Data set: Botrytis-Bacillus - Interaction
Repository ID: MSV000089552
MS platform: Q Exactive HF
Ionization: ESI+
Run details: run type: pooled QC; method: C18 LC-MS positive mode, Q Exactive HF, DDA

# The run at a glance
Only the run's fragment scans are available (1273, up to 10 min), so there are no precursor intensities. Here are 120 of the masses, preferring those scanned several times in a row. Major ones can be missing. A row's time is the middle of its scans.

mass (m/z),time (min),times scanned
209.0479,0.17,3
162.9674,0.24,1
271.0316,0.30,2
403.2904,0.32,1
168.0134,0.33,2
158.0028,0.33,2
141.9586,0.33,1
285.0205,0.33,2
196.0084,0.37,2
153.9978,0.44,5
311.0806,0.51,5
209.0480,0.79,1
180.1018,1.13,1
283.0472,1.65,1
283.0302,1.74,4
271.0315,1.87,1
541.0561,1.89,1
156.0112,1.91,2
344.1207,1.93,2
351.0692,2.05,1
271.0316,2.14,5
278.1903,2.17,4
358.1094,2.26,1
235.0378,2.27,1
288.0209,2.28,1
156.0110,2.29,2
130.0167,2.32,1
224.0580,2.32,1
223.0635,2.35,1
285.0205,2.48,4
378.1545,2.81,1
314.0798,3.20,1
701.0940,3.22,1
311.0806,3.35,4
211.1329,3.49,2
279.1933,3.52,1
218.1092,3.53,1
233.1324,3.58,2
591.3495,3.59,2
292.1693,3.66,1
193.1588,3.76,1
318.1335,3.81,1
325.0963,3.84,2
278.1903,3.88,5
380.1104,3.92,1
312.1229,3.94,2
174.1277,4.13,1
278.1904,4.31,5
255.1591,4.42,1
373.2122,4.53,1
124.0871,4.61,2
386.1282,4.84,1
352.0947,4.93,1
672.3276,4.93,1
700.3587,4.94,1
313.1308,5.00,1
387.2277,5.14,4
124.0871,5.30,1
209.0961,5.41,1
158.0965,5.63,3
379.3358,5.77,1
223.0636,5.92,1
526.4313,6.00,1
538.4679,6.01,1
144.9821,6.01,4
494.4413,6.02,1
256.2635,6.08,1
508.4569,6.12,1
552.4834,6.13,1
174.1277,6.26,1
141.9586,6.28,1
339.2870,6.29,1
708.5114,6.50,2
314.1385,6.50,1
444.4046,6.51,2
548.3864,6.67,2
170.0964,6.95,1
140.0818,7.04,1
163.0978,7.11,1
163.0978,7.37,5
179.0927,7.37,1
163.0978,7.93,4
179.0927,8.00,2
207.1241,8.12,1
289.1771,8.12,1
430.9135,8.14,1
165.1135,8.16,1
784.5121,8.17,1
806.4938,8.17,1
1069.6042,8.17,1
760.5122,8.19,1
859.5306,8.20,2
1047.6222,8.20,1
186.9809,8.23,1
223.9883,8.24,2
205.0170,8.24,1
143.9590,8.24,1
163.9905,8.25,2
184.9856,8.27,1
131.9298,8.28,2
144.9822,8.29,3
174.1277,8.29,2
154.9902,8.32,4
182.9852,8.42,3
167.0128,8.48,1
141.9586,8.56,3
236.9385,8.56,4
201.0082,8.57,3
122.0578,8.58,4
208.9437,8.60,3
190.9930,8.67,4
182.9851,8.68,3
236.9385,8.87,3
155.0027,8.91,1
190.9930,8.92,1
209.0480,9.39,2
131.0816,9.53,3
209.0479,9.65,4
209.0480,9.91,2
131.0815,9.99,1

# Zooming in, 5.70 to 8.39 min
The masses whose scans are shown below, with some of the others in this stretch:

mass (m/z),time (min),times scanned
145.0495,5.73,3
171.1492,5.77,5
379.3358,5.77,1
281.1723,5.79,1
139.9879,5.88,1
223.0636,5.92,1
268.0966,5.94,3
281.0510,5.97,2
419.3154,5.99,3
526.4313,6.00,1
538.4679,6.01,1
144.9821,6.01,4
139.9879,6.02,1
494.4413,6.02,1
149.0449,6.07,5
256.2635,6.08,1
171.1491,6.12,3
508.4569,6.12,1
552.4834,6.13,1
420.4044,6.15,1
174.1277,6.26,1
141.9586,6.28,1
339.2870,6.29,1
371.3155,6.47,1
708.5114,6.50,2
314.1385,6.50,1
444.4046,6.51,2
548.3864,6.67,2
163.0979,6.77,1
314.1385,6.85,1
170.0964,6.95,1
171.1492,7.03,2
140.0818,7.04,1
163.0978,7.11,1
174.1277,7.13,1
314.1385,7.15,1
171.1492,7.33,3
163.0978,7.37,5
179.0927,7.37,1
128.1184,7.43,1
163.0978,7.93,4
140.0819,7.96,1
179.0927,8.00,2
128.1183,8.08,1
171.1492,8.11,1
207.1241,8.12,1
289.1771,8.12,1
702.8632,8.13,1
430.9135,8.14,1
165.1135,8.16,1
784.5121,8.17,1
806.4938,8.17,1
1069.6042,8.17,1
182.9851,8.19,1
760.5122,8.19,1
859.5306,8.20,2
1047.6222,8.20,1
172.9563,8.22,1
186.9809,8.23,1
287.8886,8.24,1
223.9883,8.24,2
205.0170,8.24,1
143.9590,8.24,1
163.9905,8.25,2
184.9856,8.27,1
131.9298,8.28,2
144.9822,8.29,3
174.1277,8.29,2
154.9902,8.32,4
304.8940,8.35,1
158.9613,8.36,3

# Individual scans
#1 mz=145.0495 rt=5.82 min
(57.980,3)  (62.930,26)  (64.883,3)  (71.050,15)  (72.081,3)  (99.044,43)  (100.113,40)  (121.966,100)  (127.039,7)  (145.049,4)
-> The ion is C6H9O4+. May be an in-source fragment. Some main peaks are unassigned, so the spectrum may be mixed.

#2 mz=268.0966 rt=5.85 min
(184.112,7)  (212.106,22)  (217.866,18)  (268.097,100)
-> The ion is C16H14NO3+.
Peaks:
184.112 C13H14N+ loss of C3O3
212.106 C14H14NO+ loss of C2O2
268.097 C16H14NO3+ precursor

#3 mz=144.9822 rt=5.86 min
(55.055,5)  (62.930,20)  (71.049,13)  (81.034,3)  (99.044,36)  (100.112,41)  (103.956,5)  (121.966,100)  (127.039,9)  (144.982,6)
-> Likely inorganic or metal-containing ion. A better scan would help confirm this.

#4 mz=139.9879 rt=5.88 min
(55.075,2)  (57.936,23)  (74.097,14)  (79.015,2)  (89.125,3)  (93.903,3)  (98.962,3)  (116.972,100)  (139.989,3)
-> Likely inorganic or metal-containing ion. A better scan would help confirm this.

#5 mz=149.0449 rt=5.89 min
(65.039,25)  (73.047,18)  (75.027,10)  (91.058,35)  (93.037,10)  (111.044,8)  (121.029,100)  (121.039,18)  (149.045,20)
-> Low-mass fragments fit 121.039 C6H5N2O+, 111.044 C6H7O2+.

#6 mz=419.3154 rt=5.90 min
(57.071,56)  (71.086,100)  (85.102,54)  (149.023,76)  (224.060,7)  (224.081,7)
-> Ion C26H43O4+, likely [M+H]+ of C26H42O4; structure open. Likely class: Benzene and substituted derivatives.
Peaks:
57.071 C4H9+
71.086 C5H11+
85.102 C6H13+
149.023 C8H5O3+

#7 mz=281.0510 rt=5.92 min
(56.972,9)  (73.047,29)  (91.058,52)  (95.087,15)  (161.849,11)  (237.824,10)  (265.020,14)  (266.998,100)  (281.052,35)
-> Likely siloxane background ion.

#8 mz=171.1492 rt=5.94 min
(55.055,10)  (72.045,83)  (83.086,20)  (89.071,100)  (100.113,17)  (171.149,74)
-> Ion C9H19N2O+, likely [M+H]+ of C9H18N2O; structure open.
Peaks:
55.055 C4H7+
72.045 C3H6NO+ loss of C6H13N
83.086 C6H11+ loss of C3H8N2O
89.071 C3H9N2O+ loss of C6H10
100.113 C6H14N+ loss of C3H5NO
171.149 C9H19N2O+ precursor
Possible structures for C9H18N2O [M+H]+ (probability):
3-Cyclohexyl-1,1-dimethylurea, CN(C)C(=O)NC1CCCCC1 (28%)
not listed (72%)

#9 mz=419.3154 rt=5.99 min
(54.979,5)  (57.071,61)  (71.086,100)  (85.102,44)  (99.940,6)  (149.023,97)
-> Ion C26H43O4+, likely [M+H]+ of C26H42O4; structure open. Likely class: Benzene and substituted derivatives.
Peaks:
57.071 C4H9+
71.086 C5H11+
85.102 C6H13+
149.023 C8H5O3+

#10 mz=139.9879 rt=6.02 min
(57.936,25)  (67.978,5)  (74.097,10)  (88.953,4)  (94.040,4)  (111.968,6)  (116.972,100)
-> Likely inorganic or metal-containing ion.

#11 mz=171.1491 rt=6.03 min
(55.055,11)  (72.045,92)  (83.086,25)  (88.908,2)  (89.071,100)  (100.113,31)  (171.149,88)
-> Ion C9H19N2O+, likely [M+H]+ of C9H18N2O; structure open.
Peaks:
55.055 C4H7+
72.045 C3H6NO+ loss of C6H13N
83.086 C6H11+ loss of C3H8N2O
89.071 C3H9N2O+ loss of C6H10
100.113 C6H14N+ loss of C3H5NO
171.149 C9H19N2O+ precursor
Possible structures for C9H18N2O [M+H]+ (probability):
3-Cyclohexyl-1,1-dimethylurea, CN(C)C(=O)NC1CCCCC1 (28%)
not listed (72%)

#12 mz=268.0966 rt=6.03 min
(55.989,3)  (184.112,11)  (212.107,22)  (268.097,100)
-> The ion is C16H14NO3+.
Peaks:
184.112 C13H14N+ loss of C3O3
212.107 C14H14NO+ loss of C2O2
268.097 C16H14NO3+ precursor

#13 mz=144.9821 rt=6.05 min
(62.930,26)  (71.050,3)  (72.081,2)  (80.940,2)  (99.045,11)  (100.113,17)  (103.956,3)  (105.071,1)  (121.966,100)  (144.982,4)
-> Likely inorganic or metal-containing ion.

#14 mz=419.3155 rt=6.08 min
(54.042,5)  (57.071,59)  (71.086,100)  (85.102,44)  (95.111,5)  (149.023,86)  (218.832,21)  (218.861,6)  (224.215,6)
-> Ion C26H43O4+, likely [M+H]+ of C26H42O4; structure open. Likely class: Benzene and substituted derivatives.
Peaks:
57.071 C4H9+
71.086 C5H11+
85.102 C6H13+
149.023 C8H5O3+

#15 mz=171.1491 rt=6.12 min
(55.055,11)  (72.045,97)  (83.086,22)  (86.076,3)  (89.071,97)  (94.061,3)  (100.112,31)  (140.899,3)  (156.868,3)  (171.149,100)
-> Ion C9H19N2O+, likely [M+H]+ of C9H18N2O; structure open.
Peaks:
55.055 C4H7+
72.045 C3H6NO+ loss of C6H13N
83.086 C6H11+ loss of C3H8N2O
89.071 C3H9N2O+ loss of C6H10
100.112 C6H14N+ loss of C3H5NO
171.149 C9H19N2O+ precursor
Possible structures for C9H18N2O [M+H]+ (probability):
3-Cyclohexyl-1,1-dimethylurea, CN(C)C(=O)NC1CCCCC1 (27%)
not listed (73%)

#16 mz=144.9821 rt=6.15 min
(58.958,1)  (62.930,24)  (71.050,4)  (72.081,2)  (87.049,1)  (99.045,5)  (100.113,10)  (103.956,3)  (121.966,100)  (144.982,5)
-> Likely inorganic or metal-containing ion.

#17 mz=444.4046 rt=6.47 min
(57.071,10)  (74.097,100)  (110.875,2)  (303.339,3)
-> The ion is C26H54NO4+. A better scan would help confirm this.
Peaks:
57.071 C4H9+
74.097 C4H12N+
Possible structures for C26H53NO4 [M+H]+ (probability):
(1-hydroxy-3-octadecoxypropan-2-yl) N-butylcarbamate, CCCCCCCCCCCCCCCCCCOCC(CO)OC(=O)NCCCC (12%)
not listed (88%)

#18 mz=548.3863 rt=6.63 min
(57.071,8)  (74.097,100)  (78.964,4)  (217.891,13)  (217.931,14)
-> Low-mass fragments fit 74.097 C4H12N+. Formula candidates: C32H55NO4P+, score 0.13.

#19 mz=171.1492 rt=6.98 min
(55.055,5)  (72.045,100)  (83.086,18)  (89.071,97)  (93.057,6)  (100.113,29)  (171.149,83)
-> Ion C9H19N2O+, likely [M+H]+ of C9H18N2O; structure open.
Peaks:
55.055 C4H7+
72.045 C3H6NO+ loss of C6H13N
83.086 C6H11+ loss of C3H8N2O
89.071 C3H9N2O+ loss of C6H10
100.113 C6H14N+ loss of C3H5NO
171.149 C9H19N2O+ precursor
Possible structures for C9H18N2O [M+H]+ (probability):
3-Cyclohexyl-1,1-dimethylurea, CN(C)C(=O)NC1CCCCC1 (28%)
not listed (72%)

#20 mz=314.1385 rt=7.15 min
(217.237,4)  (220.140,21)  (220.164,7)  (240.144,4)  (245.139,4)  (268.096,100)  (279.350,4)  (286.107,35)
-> [M+H]+ of C18H19NO4, probably Coumarin 314, CCOC(=O)c1cc2cc3c4c(c2oc1=O)CCCN4CCC3. Likely class: Coumarins and derivatives.
Peaks:
268.096 C16H14NO3+ loss of C2H6O
286.107 C16H16NO4+ loss of C2H4
Possible structures for C18H19NO4 [M+H]+ (probability):
Coumarin 314, CCOC(=O)c1cc2cc3c4c(c2oc1=O)CCCN4CCC3 (80%)
CCOC(=O)C1=C(C)NC2=C(C(=O)OC2)C1c1ccccc1C (4%)
not listed (16%)

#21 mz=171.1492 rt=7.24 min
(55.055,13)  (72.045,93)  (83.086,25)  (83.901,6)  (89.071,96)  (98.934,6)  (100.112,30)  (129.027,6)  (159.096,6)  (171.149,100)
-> Ion C9H19N2O+, likely [M+H]+ of C9H18N2O; structure open.
Peaks:
55.055 C4H7+
72.045 C3H6NO+ loss of C6H13N
83.086 C6H11+ loss of C3H8N2O
89.071 C3H9N2O+ loss of C6H10
100.112 C6H14N+ loss of C3H5NO
171.149 C9H19N2O+ precursor
Possible structures for C9H18N2O [M+H]+ (probability):
3-Cyclohexyl-1,1-dimethylurea, CN(C)C(=O)NC1CCCCC1 (27%)
not listed (73%)

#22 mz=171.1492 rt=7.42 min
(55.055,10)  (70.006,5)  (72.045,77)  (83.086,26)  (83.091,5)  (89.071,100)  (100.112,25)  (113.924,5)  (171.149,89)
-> Ion C9H19N2O+, likely [M+H]+ of C9H18N2O; structure open.
Peaks:
55.055 C4H7+
72.045 C3H6NO+ loss of C6H13N
83.086 C6H11+ loss of C3H8N2O
89.071 C3H9N2O+ loss of C6H10
100.112 C6H14N+ loss of C3H5NO
171.149 C9H19N2O+ precursor
Possible structures for C9H18N2O [M+H]+ (probability):
3-Cyclohexyl-1,1-dimethylurea, CN(C)C(=O)NC1CCCCC1 (28%)
not listed (72%)

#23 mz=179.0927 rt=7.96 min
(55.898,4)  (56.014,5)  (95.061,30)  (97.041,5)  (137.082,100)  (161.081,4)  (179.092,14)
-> Ion C8H11N4O+, likely [M+H]+ of C8H10N4O; structure open.
Peaks:
56.014 C2H2NO+
95.061 C5H7N2+ loss of C3H4N2O
97.041 C4H5N2O+ loss of C4H6N2
137.082 C6H9N4+ loss of C2H2O
179.092 C8H11N4O+ precursor

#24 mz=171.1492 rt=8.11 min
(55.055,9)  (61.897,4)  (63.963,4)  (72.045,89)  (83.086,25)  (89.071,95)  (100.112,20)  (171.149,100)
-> Ion C9H19N2O+, likely [M+H]+ of C9H18N2O; structure open.
Peaks:
55.055 C4H7+
72.045 C3H6NO+ loss of C6H13N
83.086 C6H11+ loss of C3H8N2O
89.071 C3H9N2O+ loss of C6H10
100.112 C6H14N+ loss of C3H5NO
171.149 C9H19N2O+ precursor
Possible structures for C9H18N2O [M+H]+ (probability):
3-Cyclohexyl-1,1-dimethylurea, CN(C)C(=O)NC1CCCCC1 (28%)
not listed (72%)

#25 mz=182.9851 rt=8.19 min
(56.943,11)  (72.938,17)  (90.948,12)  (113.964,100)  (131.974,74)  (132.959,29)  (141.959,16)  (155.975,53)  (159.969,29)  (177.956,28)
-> Likely inorganic or metal-containing ion.

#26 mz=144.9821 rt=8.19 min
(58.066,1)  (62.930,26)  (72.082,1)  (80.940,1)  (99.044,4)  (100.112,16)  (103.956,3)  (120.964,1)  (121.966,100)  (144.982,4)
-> Likely inorganic or metal-containing ion.

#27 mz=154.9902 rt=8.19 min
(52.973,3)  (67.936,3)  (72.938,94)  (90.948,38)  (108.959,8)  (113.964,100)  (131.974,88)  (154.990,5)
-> Likely inorganic or metal-containing ion.

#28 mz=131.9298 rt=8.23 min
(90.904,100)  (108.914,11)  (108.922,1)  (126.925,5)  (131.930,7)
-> Likely inorganic or metal-containing ion.

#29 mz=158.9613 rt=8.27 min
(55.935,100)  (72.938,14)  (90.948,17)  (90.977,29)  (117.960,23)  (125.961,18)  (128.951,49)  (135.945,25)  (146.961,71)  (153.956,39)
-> Likely salt cluster ion.

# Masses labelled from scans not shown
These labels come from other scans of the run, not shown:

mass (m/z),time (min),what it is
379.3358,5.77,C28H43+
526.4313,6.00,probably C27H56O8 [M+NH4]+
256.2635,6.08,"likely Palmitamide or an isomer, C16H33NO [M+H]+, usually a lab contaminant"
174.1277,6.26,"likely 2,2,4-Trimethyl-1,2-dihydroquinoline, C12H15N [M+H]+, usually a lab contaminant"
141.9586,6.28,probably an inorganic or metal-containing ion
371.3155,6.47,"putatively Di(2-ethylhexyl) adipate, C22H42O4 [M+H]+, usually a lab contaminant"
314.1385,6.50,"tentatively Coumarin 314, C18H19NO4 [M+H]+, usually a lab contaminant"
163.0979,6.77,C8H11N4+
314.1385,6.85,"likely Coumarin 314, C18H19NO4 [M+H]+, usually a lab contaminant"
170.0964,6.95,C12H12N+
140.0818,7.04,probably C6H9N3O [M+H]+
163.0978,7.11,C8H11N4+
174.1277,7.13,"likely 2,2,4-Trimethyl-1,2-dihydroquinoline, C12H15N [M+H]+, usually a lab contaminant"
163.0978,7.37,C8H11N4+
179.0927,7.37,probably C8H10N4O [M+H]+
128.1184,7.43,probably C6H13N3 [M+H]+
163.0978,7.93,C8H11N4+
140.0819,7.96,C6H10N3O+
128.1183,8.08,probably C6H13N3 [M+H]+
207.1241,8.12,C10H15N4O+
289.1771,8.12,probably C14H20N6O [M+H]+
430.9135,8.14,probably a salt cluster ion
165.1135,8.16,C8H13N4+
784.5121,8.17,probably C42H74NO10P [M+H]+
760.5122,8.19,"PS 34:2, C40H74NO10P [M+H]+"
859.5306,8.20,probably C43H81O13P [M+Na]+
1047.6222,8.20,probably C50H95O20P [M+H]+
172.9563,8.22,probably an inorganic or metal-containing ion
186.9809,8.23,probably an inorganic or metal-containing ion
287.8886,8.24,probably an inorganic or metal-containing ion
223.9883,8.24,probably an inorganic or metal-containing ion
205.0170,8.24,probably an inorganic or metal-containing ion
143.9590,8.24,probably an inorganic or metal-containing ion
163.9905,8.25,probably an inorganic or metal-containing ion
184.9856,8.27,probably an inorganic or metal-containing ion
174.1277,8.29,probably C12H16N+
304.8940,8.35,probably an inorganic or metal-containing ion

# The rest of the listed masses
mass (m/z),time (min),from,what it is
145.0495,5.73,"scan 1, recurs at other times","probably C6H9O4+ (the spectrum may be mixed) (perhaps background, or a peak's tail)"
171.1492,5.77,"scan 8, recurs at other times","probably C9H18N2O [M+H]+ (perhaps background, or a peak's tail)"
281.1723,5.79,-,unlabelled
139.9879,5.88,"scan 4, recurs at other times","probably an inorganic or metal-containing ion (perhaps background, or a peak's tail)"
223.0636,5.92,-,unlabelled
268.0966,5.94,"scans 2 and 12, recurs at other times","C16H14NO3+ (perhaps background, or a peak's tail)"
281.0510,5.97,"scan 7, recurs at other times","probably a siloxane background ion (perhaps background, or a peak's tail)"
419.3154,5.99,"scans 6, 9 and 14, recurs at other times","probably C26H42O4 [M+H]+ (perhaps background, or a peak's tail)"
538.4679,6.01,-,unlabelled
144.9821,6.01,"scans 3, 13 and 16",probably an inorganic or metal-containing ion
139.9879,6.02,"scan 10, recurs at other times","probably an inorganic or metal-containing ion (perhaps background, or a peak's tail)"
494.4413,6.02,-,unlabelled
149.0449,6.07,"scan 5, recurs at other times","unlabelled (perhaps background, or a peak's tail)"
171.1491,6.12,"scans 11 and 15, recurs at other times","probably C9H18N2O [M+H]+ (perhaps background, or a peak's tail)"
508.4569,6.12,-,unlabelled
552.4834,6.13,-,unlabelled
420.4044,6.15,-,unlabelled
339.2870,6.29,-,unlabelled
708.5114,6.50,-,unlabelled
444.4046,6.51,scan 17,probably C26H54NO4+
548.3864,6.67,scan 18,unlabelled
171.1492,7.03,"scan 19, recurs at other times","probably C9H18N2O [M+H]+ (perhaps background, or a peak's tail)"
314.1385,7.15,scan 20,"likely Coumarin 314, C18H19NO4 [M+H]+, usually a lab contaminant"
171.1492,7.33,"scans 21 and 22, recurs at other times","probably C9H18N2O [M+H]+ (perhaps background, or a peak's tail)"
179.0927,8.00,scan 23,probably C8H10N4O [M+H]+
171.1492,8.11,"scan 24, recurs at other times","probably C9H18N2O [M+H]+ (perhaps background, or a peak's tail)"
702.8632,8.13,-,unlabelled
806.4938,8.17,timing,probably [M+Na]+ of the molecule that gives 784.5121 (C42H74NO10P)
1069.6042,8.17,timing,probably [M+Na]+ of the molecule that gives 1047.6222 (C50H95O20P)
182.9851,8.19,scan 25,probably an inorganic or metal-containing ion
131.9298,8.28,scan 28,probably an inorganic or metal-containing ion
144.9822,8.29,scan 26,probably an inorganic or metal-containing ion
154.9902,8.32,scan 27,probably an inorganic or metal-containing ion
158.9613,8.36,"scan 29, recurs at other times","probably a salt cluster ion (perhaps background, or a peak's tail)"

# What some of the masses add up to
- At 8.17 min, 2 masses probably come from one molecule, C42H74NO10P: 784.5121 [M+H]+ and 806.4938 [M+Na]+.
- At 8.20 min, 2 masses probably come from one molecule, C50H95O20P: 1047.6222 [M+H]+ and 1069.6042 [M+Na]+.